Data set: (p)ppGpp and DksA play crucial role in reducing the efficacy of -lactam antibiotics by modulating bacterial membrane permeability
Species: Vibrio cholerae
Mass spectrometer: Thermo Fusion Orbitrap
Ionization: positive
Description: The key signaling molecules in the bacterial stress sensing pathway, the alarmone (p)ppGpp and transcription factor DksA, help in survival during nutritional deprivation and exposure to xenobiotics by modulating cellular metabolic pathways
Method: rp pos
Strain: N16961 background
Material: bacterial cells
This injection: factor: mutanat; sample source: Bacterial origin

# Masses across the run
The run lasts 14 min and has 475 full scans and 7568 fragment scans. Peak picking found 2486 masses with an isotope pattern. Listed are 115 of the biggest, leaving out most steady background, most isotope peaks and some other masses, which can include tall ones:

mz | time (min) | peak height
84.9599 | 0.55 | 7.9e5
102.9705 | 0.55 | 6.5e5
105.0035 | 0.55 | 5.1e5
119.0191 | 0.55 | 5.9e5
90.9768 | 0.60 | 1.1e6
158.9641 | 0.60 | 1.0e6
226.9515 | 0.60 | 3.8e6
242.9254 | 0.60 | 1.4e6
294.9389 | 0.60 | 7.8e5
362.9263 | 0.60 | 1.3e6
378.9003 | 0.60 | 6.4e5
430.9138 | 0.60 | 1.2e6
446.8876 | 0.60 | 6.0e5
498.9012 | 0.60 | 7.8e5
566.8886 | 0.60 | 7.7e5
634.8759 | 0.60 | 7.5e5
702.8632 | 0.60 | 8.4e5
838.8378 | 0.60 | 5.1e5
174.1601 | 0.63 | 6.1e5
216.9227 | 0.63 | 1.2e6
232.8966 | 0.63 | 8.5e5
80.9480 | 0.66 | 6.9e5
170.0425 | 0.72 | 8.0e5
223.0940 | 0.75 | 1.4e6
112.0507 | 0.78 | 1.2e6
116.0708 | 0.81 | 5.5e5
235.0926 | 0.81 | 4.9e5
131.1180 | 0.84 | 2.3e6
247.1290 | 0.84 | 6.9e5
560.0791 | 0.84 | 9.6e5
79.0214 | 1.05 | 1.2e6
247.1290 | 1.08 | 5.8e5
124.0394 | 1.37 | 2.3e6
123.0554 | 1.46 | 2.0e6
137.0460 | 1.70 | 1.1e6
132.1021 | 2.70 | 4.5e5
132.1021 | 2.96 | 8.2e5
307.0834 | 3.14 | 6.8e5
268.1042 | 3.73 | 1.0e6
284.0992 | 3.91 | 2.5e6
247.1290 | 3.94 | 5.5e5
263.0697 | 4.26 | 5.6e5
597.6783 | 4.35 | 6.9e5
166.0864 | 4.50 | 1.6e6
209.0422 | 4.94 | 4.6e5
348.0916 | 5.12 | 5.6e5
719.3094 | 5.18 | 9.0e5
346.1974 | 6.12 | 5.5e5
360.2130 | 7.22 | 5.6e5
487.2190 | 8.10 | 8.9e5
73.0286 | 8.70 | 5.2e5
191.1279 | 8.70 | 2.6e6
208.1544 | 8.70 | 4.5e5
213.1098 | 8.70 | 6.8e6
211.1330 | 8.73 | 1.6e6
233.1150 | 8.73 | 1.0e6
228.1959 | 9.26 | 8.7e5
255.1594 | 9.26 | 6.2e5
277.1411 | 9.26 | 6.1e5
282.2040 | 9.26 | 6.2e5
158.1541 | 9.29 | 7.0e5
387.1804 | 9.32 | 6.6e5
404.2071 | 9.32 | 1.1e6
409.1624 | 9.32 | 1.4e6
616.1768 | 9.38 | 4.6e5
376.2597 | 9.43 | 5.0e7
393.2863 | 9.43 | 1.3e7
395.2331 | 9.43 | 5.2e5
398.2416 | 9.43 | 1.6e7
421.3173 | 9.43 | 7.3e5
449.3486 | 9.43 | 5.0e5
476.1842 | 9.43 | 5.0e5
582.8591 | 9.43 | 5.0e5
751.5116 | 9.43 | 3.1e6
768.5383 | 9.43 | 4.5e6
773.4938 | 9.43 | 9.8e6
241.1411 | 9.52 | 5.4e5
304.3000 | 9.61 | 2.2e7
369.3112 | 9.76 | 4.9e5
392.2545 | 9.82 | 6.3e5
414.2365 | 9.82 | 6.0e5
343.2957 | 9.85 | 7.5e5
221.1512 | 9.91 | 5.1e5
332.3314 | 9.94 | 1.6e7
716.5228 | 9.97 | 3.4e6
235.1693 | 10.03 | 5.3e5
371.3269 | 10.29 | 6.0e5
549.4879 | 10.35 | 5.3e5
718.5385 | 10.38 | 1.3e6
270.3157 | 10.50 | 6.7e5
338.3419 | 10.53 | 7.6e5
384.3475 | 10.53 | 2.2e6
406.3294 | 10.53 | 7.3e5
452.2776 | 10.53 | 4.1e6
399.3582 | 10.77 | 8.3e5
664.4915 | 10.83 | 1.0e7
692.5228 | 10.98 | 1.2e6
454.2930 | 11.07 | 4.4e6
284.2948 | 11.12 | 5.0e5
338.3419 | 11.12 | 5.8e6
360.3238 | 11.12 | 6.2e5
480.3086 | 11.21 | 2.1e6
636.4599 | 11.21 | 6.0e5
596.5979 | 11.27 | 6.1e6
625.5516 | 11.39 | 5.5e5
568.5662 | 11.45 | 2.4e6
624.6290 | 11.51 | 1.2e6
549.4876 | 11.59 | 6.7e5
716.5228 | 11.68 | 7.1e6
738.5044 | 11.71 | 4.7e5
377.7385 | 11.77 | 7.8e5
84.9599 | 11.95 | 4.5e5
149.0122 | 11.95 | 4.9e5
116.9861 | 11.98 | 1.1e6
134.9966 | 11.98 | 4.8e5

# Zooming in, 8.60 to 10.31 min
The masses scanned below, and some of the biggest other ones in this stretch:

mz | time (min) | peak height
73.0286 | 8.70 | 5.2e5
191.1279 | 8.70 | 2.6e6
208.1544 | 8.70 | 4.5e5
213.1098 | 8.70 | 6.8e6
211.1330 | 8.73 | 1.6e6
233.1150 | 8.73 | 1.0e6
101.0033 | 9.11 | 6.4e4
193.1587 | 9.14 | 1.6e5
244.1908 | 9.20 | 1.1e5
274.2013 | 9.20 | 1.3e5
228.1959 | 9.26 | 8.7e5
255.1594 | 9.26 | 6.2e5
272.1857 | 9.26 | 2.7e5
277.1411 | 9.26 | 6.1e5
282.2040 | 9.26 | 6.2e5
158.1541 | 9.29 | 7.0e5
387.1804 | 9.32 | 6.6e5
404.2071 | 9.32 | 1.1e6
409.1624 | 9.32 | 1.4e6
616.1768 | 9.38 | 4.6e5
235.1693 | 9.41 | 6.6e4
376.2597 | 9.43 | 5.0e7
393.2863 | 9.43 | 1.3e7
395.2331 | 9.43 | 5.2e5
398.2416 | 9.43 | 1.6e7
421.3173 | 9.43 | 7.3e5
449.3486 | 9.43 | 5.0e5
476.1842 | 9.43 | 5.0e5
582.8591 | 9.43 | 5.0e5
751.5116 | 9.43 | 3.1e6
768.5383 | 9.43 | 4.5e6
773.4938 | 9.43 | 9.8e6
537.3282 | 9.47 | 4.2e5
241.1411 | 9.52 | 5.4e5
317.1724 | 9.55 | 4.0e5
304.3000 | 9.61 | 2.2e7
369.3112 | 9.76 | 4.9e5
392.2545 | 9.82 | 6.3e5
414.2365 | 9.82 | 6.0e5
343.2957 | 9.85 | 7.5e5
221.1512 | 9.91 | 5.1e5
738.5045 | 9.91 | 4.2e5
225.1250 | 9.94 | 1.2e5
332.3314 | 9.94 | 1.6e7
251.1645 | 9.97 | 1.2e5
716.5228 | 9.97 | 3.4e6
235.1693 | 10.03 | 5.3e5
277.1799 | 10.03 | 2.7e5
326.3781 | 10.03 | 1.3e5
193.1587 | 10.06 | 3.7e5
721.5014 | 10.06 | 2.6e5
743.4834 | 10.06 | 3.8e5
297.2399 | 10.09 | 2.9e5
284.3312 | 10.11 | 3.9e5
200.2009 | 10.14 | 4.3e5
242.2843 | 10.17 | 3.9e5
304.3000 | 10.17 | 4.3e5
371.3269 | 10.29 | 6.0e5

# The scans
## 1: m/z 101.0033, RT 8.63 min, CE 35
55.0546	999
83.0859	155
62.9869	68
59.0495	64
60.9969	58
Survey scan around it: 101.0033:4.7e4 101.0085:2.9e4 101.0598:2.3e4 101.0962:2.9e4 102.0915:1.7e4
The ion is C2H6NaOS+. This ion alone may not settle the call. Some main peaks are unassigned, so the spectrum may be mixed. The spectrum may be mixed.

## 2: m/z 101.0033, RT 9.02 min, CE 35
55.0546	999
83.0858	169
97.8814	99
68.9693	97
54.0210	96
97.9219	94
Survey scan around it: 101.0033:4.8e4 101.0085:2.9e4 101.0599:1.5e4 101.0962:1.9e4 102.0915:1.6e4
The ion is C2H6NaOS+. This ion alone may not settle the call. Some main peaks are unassigned, so the spectrum may be mixed. The spectrum may be mixed.

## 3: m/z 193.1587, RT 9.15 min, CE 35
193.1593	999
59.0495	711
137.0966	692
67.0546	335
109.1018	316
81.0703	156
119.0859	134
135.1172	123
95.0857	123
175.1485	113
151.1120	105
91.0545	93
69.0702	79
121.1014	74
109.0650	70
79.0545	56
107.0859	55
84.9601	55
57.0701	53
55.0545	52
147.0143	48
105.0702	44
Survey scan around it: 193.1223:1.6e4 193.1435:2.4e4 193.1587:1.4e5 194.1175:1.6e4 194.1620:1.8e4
The ion is C13H21O+. Possibly formed in the source.
Peaks:
- 193.1593 = precursor
- 175.1485 = C13H19+ (H2O lost)
- 151.1120 = C10H15O+ (C3H6 lost)
- 137.0966 = C9H13O+ (C4H8 lost)
- 135.1172 = C10H15+ (C3H6O lost)
- 121.1014 = C9H13+ (C4H8O lost)
- 119.0859 = C9H11+ (C4H10O lost)
- 109.1018 = C8H13+ (C5H8O lost)
- 109.0650 = C7H9O+ (C6H12 lost)
- 107.0859 = C8H11+ (C5H10O lost)
- 105.0702 = C8H9+ (C5H12O lost)
- 95.0857 = C7H11+ (C6H10O lost)
- 91.0545 = C7H7+
- 81.0703 = C6H9+
- 79.0545 = C6H7+
- 69.0702 = C5H9+
- 67.0546 = C5H7+
- 59.0495 = C3H7O+
- 57.0701 = C4H9+
- 55.0545 = C4H7+

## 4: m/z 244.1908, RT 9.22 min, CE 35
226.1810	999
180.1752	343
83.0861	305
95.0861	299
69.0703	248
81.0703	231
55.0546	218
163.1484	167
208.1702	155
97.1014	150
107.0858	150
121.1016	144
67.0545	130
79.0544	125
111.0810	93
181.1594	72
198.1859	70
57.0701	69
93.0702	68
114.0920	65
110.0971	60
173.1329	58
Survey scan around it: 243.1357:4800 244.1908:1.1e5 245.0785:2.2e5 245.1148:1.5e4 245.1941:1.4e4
C13H26NO3+; most likely C13H25NO3 as [M+H]+. No structure assigned. Likely class: Fatty Acyls.
Peaks:
- 226.1810 = C13H24NO2+ (H2O lost)
- 208.1702 = C13H22NO+ (2 H2O lost)
- 198.1859 = C12H24NO+ (CH2O2 lost)
- 181.1594 = C12H21O+ (CH5NO2 lost)
- 180.1752 = C12H22N+ (CH2O2 + H2O lost)
- 173.1329 = C13H17+
- 163.1484 = C12H19+
- 121.1016 = C9H13+
- 114.0920 = C6H12NO+
- 111.0810 = C7H11O+
- 110.0971 = C7H12N+
- 107.0858 = C8H11+
- 97.1014 = C7H13+
- 95.0861 = C7H11+
- 93.0702 = C7H9+
- 83.0861 = C6H11+
- 81.0703 = C6H9+
- 79.0544 = C6H7+
- 69.0703 = C5H9+
- 67.0545 = C5H7+
- 57.0701 = C4H9+
- 55.0546 = C4H7+
Candidates for C13H25NO3 [M+H]+, with the chance of each:
- 0.21 13-amino-13-oxotridecanoic acid, NC(=O)CCCCCCCCCCCC(=O)O (in silico)
- 0.79 not listed

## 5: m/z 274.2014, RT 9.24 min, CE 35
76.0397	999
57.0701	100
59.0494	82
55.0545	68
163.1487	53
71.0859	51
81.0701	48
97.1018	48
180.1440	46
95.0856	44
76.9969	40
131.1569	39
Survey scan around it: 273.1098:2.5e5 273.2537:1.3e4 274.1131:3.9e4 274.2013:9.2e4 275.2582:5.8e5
The ion is C14H28NO4+. Likely class: Carboxylic acids and derivatives.
Peaks:
- 163.1487 = C12H19+
- 97.1018 = C7H13+
- 95.0856 = C7H11+
- 81.0701 = C6H9+
- 76.0397 = C2H6NO2+
- 71.0859 = C5H11+
- 59.0494 = C3H7O+
- 57.0701 = C4H9+
- 55.0545 = C4H7+

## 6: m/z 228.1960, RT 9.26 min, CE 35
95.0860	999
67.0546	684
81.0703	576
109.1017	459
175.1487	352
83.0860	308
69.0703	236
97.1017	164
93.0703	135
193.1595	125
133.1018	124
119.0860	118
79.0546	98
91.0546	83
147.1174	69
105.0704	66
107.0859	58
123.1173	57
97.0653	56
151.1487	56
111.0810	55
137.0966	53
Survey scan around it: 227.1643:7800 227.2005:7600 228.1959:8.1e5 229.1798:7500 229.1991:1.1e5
The ion is C13H26NO2+.
Peaks:
- 193.1595 = C13H21O+ (H2O + NH3 lost)
- 175.1487 = C13H19+ (2 H2O + NH3 lost)
- 151.1487 = C11H19+ (C2H7NO2 lost)
- 147.1174 = C11H15+
- 133.1018 = C10H13+
- 123.1173 = C9H15+
- 119.0860 = C9H11+
- 111.0810 = C7H11O+
- 109.1017 = C8H13+
- 107.0859 = C8H11+
- 105.0704 = C8H9+
- 97.1017 = C7H13+
- 97.0653 = C6H9O+
- 95.0860 = C7H11+
- 93.0703 = C7H9+
- 91.0546 = C7H7+
- 83.0860 = C6H11+
- 81.0703 = C6H9+
- 79.0546 = C6H7+
- 69.0703 = C5H9+
- 67.0546 = C5H7+

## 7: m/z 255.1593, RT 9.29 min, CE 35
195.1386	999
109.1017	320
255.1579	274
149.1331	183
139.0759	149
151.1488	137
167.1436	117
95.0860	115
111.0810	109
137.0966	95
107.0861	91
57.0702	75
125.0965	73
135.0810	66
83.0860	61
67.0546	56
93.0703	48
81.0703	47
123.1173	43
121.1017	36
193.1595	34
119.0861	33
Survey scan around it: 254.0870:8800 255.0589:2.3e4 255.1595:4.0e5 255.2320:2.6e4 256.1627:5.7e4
The ion is C14H23O4+.
Peaks:
- 255.1579 = precursor
- 195.1386 = C12H19O2+ (C2H4O2 lost)
- 167.1436 = C11H19O+ (C3H4O3 lost)
- 151.1488 = C11H19+
- 149.1331 = C11H17+
- 139.0759 = C8H11O2+
- 137.0966 = C9H13O+
- 135.0810 = C9H11O+
- 125.0965 = C8H13O+
- 123.1173 = C9H15+
- 111.0810 = C7H11O+
- 109.1017 = C8H13+
- 107.0861 = C8H11+
- 95.0860 = C7H11+
- 93.0703 = C7H9+
- 83.0860 = C6H11+
- 81.0703 = C6H9+
- 67.0546 = C5H7+
- 57.0702 = C4H9+

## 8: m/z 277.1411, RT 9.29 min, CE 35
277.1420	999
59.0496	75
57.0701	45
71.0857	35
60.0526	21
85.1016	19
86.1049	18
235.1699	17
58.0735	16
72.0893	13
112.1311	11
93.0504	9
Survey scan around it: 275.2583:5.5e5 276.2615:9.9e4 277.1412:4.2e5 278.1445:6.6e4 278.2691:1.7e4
Elutes with scan 7, and the two masses fit one molecule, C14H22O4, as [M+H]+ there and [M+Na]+ here. The ion is then C14H22NaO4+.
Peaks:
- 277.1420 = precursor
- 85.1016 = C6H13+
- 71.0857 = C5H11+
- 59.0496 = C3H7O+
- 57.0701 = C4H9+

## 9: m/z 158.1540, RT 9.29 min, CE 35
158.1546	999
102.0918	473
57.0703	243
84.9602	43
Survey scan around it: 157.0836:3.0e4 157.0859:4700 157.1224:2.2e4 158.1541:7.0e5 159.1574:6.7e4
C9H20NO+; most likely C9H19NO as [M+H]+. No structure assigned.
Peaks:
- 158.1546 = precursor
- 102.0918 = C5H12NO+ (C4H8 lost)
- 57.0703 = C4H9+

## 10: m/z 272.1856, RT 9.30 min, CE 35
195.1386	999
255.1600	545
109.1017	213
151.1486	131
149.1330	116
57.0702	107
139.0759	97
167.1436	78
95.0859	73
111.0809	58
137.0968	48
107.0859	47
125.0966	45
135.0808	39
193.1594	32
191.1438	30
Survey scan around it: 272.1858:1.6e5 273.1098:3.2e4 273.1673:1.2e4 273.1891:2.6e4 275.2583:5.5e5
Comes out with scan 7, and together they fit one molecule, C14H22O4, as [M+H]+ there and [M+NH4]+ here. That would make the ion C14H26NO4+.
Peaks:
- 255.1600 = C14H23O4+ (NH3 lost)
- 195.1386 = C12H19O2+ (C2H7NO2 lost)
- 167.1436 = C11H19O+
- 151.1486 = C11H19+
- 149.1330 = C11H17+
- 139.0759 = C8H11O2+
- 137.0968 = C9H13O+
- 125.0966 = C8H13O+
- 111.0809 = C7H11O+
- 109.1017 = C8H13+
- 107.0859 = C8H11+
- 95.0859 = C7H11+
- 57.0702 = C4H9+

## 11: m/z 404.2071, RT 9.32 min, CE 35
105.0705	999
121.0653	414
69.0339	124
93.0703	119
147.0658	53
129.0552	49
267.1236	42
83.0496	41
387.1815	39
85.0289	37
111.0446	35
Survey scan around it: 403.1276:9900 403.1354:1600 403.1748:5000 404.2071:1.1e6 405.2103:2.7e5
C22H30NO6+; most likely C22H26O6 as [M+NH4]+. No structure assigned.
Peaks:
- 267.1236 = C14H19O5+
- 147.0658 = C6H11O4+
- 129.0552 = C6H9O3+
- 121.0653 = C8H9O+
- 105.0705 = C8H9+
- 93.0703 = C7H9+
- 83.0496 = C5H7O+
- 69.0339 = C4H5O+
Candidates for C22H26O6 [M+NH4]+, with the chance of each:
- 0.47 Cc1ccc(C2OC3COC(c4ccc(C)cc4)OC3C(C(O)CO)O2)cc1
- 0.09 Cc1ccc(C2OCC(C(O)C(O)C3COC(c4ccc(C)cc4)O3)O2)cc1
- 0.04 Cc1ccccc1C1OC2COC(c3ccccc3C)OC2C(C(O)CO)O1
- 0.03 Cc1ccc(C2OCC(C3OC(c4ccc(C)cc4)OC3C(O)CO)O2)cc1
- 0.37 not listed

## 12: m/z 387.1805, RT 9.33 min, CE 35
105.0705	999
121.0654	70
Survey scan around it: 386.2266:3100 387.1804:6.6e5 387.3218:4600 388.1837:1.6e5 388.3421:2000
Appears at about the same time as scan 11, and the two masses fit one molecule, C22H26O6, as [M+NH4]+ there and [M+H]+ here. So this ion is probably C22H27O6+.
Peaks:
- 121.0654 = C8H9O+
- 105.0705 = C8H9+

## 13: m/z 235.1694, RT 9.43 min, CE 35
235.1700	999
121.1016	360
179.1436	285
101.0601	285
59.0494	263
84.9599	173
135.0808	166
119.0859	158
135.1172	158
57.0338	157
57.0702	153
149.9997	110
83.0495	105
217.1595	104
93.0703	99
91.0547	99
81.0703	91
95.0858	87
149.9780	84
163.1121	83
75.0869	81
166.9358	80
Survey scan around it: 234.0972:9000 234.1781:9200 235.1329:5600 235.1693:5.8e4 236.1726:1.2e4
The ion is C15H23O2+.
Peaks:
- 235.1700 = precursor
- 217.1595 = C15H21O+ (H2O lost)
- 179.1436 = C12H19O+ (C3H4O lost)
- 163.1121 = C11H15O+ (C4H8O lost)
- 135.1172 = C10H15+
- 135.0808 = C9H11O+
- 121.1016 = C9H13+
- 119.0859 = C9H11+
- 101.0601 = C5H9O2+
- 95.0858 = C7H11+
- 93.0703 = C7H9+
- 91.0547 = C7H7+
- 83.0495 = C5H7O+
- 81.0703 = C6H9+
- 59.0494 = C3H7O+
- 57.0702 = C4H9+
- 57.0338 = C3H5O+

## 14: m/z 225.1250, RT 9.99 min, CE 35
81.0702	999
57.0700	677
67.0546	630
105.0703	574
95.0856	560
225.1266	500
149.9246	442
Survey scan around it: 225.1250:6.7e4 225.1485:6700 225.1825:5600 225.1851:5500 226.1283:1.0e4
The ion is C14H18NaO+. This ion alone may not settle the call.
Peaks:
- 225.1266 = precursor
- 105.0703 = C8H9+
- 95.0856 = C7H11+
- 81.0702 = C6H9+
- 67.0546 = C5H7+
- 57.0700 = C4H9+

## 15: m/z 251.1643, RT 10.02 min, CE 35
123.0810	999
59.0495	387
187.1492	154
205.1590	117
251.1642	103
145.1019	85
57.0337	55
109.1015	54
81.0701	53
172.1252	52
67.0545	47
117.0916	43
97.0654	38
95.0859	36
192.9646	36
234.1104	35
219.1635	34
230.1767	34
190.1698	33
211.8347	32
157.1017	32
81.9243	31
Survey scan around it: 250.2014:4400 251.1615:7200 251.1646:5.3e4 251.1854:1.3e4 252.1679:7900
The ion is C15H23O3+.
Peaks:
- 251.1642 = precursor
- 205.1590 = C14H21O+ (CH2O2 lost)
- 187.1492 = C14H19+ (CH2O2 + H2O lost)
- 145.1019 = C11H13+
- 123.0810 = C8H11O+
- 117.0916 = C6H13O2+
- 109.1015 = C8H13+
- 81.0701 = C6H9+
- 67.0545 = C5H7+
- 59.0495 = C3H7O+
- 57.0337 = C3H5O+

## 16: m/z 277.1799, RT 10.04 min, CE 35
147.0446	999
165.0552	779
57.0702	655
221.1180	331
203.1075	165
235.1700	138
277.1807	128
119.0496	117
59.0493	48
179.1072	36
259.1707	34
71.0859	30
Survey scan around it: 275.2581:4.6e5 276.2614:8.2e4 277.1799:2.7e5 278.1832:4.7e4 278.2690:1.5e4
The ion is C17H25O3+.
Peaks:
- 277.1807 = precursor
- 235.1700 = C15H23O2+ (C2H2O lost)
- 221.1180 = C13H17O3+ (C4H8 lost)
- 203.1075 = C13H15O2+ (C4H10O lost)
- 165.0552 = C9H9O3+
- 147.0446 = C9H7O2+
- 119.0496 = C8H7O+
- 59.0493 = C3H7O+
- 57.0702 = C4H9+

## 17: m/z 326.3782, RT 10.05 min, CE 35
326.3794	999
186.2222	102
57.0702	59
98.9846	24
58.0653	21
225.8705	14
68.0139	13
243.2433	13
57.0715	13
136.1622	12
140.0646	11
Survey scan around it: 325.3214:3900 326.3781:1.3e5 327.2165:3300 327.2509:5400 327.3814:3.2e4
[M]+ of C22H48N: Didecyl-dimethylammonium, CCCCCCCCCC[N+](C)(C)CCCCCCCCCC, or an isomer much like it.
Peaks:
- 326.3794 = precursor
- 186.2222 = C12H28N+
- 58.0653 = C3H8N+
- 57.0702 = C4H9+

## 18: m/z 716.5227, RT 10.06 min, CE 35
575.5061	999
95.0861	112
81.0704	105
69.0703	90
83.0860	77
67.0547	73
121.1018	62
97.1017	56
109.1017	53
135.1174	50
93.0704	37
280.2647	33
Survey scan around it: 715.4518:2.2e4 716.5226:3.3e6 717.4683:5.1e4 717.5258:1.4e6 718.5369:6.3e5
phosphatidylethanolamine; PE 34:2; C39H74NO8P; [M+H]+.
Peaks:
- 575.5061 = C37H67O4+
- 135.1174 = C10H15+
- 121.1018 = C9H13+
- 109.1017 = C8H13+
- 97.1017 = C7H13+
- 95.0861 = C7H11+
- 83.0860 = C6H11+
- 81.0704 = C6H9+
- 69.0703 = C5H9+
- 67.0547 = C5H7+

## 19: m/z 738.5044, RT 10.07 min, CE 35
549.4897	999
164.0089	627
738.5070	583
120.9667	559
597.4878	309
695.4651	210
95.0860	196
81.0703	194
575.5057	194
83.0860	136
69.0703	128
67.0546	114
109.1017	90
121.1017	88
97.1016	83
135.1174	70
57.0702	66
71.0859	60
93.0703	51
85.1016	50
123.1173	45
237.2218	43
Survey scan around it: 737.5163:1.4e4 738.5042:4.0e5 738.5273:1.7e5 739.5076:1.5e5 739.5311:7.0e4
Elutes with scan 18, and together they fit one molecule, C39H74NO8P, as [M+H]+ there and [M+Na]+ here. That would make the ion C39H74NNaO8P+.
Peaks:
- 738.5070 = precursor
- 695.4651 = C37H69NaO8P+ (C2H5N lost)
- 597.4878 = C37H66NaO4+
- 575.5057 = C37H67O4+
- 237.2218 = C16H29O+
- 164.0089 = C2H8NNaO4P+
- 135.1174 = C10H15+
- 123.1173 = C9H15+
- 121.1017 = C9H13+
- 109.1017 = C8H13+
- 97.1016 = C7H13+
- 95.0860 = C7H11+
- 93.0703 = C7H9+
- 85.1016 = C6H13+
- 83.0860 = C6H11+
- 81.0703 = C6H9+
- 71.0859 = C5H11+
- 69.0703 = C5H9+
- 67.0546 = C5H7+
- 57.0702 = C4H9+

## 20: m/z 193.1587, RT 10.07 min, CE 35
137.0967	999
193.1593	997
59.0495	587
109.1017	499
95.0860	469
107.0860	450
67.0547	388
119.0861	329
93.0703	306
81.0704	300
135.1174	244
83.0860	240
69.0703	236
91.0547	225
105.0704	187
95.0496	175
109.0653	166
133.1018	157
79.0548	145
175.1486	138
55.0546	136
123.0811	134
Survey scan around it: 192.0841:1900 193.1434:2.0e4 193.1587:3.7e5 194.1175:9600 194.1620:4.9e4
The ion is C13H21O+.
Peaks:
- 193.1593 = precursor
- 175.1486 = C13H19+ (H2O lost)
- 137.0967 = C9H13O+ (C4H8 lost)
- 135.1174 = C10H15+ (C3H6O lost)
- 133.1018 = C10H13+ (C3H8O lost)
- 123.0811 = C8H11O+ (C5H10 lost)
- 119.0861 = C9H11+ (C4H10O lost)
- 109.1017 = C8H13+ (C5H8O lost)
- 109.0653 = C7H9O+ (C6H12 lost)
- 107.0860 = C8H11+ (C5H10O lost)
- 105.0704 = C8H9+ (C5H12O lost)
- 95.0860 = C7H11+ (C6H10O lost)
- 95.0496 = C6H7O+ (C7H14 lost)
- 93.0703 = C7H9+
- 91.0547 = C7H7+
- 83.0860 = C6H11+
- 81.0704 = C6H9+
- 79.0548 = C6H7+
- 69.0703 = C5H9+
- 67.0547 = C5H7+
- 59.0495 = C3H7O+
- 55.0546 = C4H7+

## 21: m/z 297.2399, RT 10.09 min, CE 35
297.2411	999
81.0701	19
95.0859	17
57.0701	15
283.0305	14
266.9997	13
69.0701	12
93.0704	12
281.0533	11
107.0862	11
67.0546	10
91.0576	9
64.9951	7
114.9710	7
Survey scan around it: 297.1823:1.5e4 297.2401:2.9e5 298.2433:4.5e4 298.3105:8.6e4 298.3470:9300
C16H34NaO3+; most likely C16H34O3 as [M+Na]+. No structure assigned. This ion alone may not settle the call.
Peaks:
- 297.2411 = precursor
- 107.0862 = C8H11+
- 95.0859 = C7H11+
- 93.0704 = C7H9+
- 81.0701 = C6H9+
- 69.0701 = C5H9+
- 67.0546 = C5H7+
- 57.0701 = C4H9+

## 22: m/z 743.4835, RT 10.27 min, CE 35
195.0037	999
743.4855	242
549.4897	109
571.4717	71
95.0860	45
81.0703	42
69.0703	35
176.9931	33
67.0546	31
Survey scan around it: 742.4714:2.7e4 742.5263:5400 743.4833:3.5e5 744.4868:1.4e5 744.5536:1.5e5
C38H73NaO10P+; most likely C38H73O10P as [M+Na]+. No structure assigned.
Peaks:
- 743.4855 = precursor
- 571.4717 = C35H64NaO4+
- 195.0037 = C3H9NaO6P+
- 95.0860 = C7H11+
- 81.0703 = C6H9+

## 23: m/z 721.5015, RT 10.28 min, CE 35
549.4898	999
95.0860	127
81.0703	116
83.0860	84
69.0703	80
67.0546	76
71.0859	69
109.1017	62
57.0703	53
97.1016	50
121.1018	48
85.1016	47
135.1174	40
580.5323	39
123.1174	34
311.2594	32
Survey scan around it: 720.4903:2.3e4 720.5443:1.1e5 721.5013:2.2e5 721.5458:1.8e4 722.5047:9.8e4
Appears at about the same time as scan 22, and together they fit one molecule, C38H73O10P, as [M+Na]+ there and [M+H]+ here. So this ion is probably C38H74O10P+.
Peaks:
- 549.4898 = C35H65O4+
- 121.1018 = C9H13+
- 109.1017 = C8H13+
- 97.1016 = C7H13+
- 95.0860 = C7H11+
- 85.1016 = C6H13+
- 83.0860 = C6H11+
- 81.0703 = C6H9+
- 71.0859 = C5H11+
- 69.0703 = C5H9+
- 67.0546 = C5H7+
- 57.0703 = C4H9+

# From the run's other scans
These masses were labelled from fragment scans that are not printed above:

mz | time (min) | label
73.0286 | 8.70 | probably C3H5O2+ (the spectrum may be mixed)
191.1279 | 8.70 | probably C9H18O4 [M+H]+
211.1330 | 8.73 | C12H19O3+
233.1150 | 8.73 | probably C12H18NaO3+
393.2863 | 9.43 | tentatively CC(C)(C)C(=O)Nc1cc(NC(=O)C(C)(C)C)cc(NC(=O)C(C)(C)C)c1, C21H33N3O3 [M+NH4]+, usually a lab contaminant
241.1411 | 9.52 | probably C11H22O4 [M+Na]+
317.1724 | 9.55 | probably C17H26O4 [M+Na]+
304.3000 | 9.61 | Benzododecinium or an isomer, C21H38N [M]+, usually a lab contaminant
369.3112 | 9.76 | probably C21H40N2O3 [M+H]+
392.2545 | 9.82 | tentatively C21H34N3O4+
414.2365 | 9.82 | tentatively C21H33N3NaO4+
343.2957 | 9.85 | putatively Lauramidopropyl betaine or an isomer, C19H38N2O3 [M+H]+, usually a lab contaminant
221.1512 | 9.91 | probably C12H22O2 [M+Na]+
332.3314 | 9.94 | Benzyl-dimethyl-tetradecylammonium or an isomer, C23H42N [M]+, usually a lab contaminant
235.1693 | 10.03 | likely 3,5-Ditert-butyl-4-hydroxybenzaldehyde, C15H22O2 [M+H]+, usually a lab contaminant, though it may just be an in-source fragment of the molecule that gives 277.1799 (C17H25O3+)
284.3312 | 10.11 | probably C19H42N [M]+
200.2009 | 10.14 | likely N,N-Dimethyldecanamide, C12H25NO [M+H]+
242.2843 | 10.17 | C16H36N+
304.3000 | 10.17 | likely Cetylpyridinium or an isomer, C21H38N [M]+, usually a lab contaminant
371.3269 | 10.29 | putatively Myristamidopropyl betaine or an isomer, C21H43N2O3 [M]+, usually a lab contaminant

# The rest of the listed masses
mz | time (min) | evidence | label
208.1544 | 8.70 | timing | probably [M+NH4]+ of the molecule that gives 191.1279 (C9H18O4)
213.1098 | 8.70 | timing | probably [M+Na]+ of the molecule that gives 191.1279 (C9H18O4)
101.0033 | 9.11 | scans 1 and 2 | probably C2H6NaOS+ (the spectrum may be mixed)
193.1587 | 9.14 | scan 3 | C13H21O+
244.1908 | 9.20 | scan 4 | probably C13H25NO3 [M+H]+
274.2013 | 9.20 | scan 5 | C14H28NO4+
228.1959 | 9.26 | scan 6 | C13H26NO2+
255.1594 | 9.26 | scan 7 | C14H23O4+, which with 277.1411 and 272.1857 fits [M+H]+ of C14H22O4
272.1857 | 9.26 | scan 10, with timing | probably [M+NH4]+ of the molecule that gives 255.1594 (C14H22O4)
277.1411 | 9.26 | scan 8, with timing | probably [M+Na]+ of the molecule that gives 255.1594 (C14H22O4)
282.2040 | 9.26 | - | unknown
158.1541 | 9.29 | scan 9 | probably C9H19NO [M+H]+
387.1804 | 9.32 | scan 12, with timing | probably [M+H]+ of the molecule that gives 404.2071 (C22H26O6)
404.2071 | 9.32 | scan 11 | probably C22H26O6 [M+NH4]+
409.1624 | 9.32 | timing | probably [M+Na]+ of the molecule that gives 404.2071 (C22H26O6)
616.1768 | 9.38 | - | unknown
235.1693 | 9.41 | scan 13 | C15H23O2+
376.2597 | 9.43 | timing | probably [M+H]+ of the molecule that gives 393.2863 (C21H33N3O3), usually a lab contaminant
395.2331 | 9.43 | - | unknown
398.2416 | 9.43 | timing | probably [M+Na]+ of the molecule that gives 393.2863 (C21H33N3O3), usually a lab contaminant
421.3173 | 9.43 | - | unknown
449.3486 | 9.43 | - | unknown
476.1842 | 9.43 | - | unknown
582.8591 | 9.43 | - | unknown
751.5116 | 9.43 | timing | probably [2M+H]+ of the molecule that gives 393.2863 (C21H33N3O3), usually a lab contaminant
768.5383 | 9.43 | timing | probably [2M+NH4]+ of the molecule that gives 393.2863 (C21H33N3O3), usually a lab contaminant
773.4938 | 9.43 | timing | probably [2M+Na]+ of the molecule that gives 393.2863 (C21H33N3O3), usually a lab contaminant
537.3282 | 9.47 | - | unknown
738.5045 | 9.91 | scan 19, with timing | probably [M+Na]+ of the molecule that gives 716.5228 (PE 34:2)
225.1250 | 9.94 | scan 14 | probably C14H18NaO+
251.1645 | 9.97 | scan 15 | C15H23O3+
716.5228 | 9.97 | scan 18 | PE 34:2, C39H74NO8P [M+H]+
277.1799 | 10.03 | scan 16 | C17H25O3+
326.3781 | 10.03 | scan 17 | Didecyl-dimethylammonium or an isomer, C22H48N [M]+, usually a lab contaminant
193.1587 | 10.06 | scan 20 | C13H21O+
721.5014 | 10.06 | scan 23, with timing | probably [M+H]+ of the molecule that gives 743.4834 (C38H73O10P)
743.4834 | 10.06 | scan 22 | probably C38H73O10P [M+Na]+
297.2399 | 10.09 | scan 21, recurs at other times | probably C16H34O3 [M+Na]+ (perhaps background, or a peak's tail)

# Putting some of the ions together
- At 8.70 min, 3 masses probably come from one molecule, C9H18O4: 191.1279 [M+H]+, 213.1098 [M+Na]+ and 208.1544 [M+NH4]+.
- At 9.26 min, 3 masses probably come from one molecule, C14H22O4: 255.1594 [M+H]+, 277.1411 [M+Na]+ and 272.1857 [M+NH4]+.
- At 9.32 min, 3 masses probably come from one molecule, C22H26O6: 404.2071 [M+NH4]+, 387.1804 [M+H]+ and 409.1624 [M+Na]+.
- At 9.43 min, 6 masses probably come from one molecule, tentatively CC(C)(C)C(=O)Nc1cc(NC(=O)C(C)(C)C)cc(NC(=O)C(C)(C)C)c1 (C21H33N3O3), usually a lab contaminant: 393.2863 [M+NH4]+, 376.2597 [M+H]+, 398.2416 [M+Na]+, 751.5116 [2M+H]+, 773.4938 [2M+Na]+ and 768.5383 [2M+NH4]+.
- At 9.97 min, 2 masses probably come from one molecule, PE 34:2 (C39H74NO8P): 716.5228 [M+H]+ and 738.5045 [M+Na]+.
- At 10.06 min, 2 masses probably come from one molecule, C38H73O10P: 743.4834 [M+Na]+ and 721.5014 [M+H]+.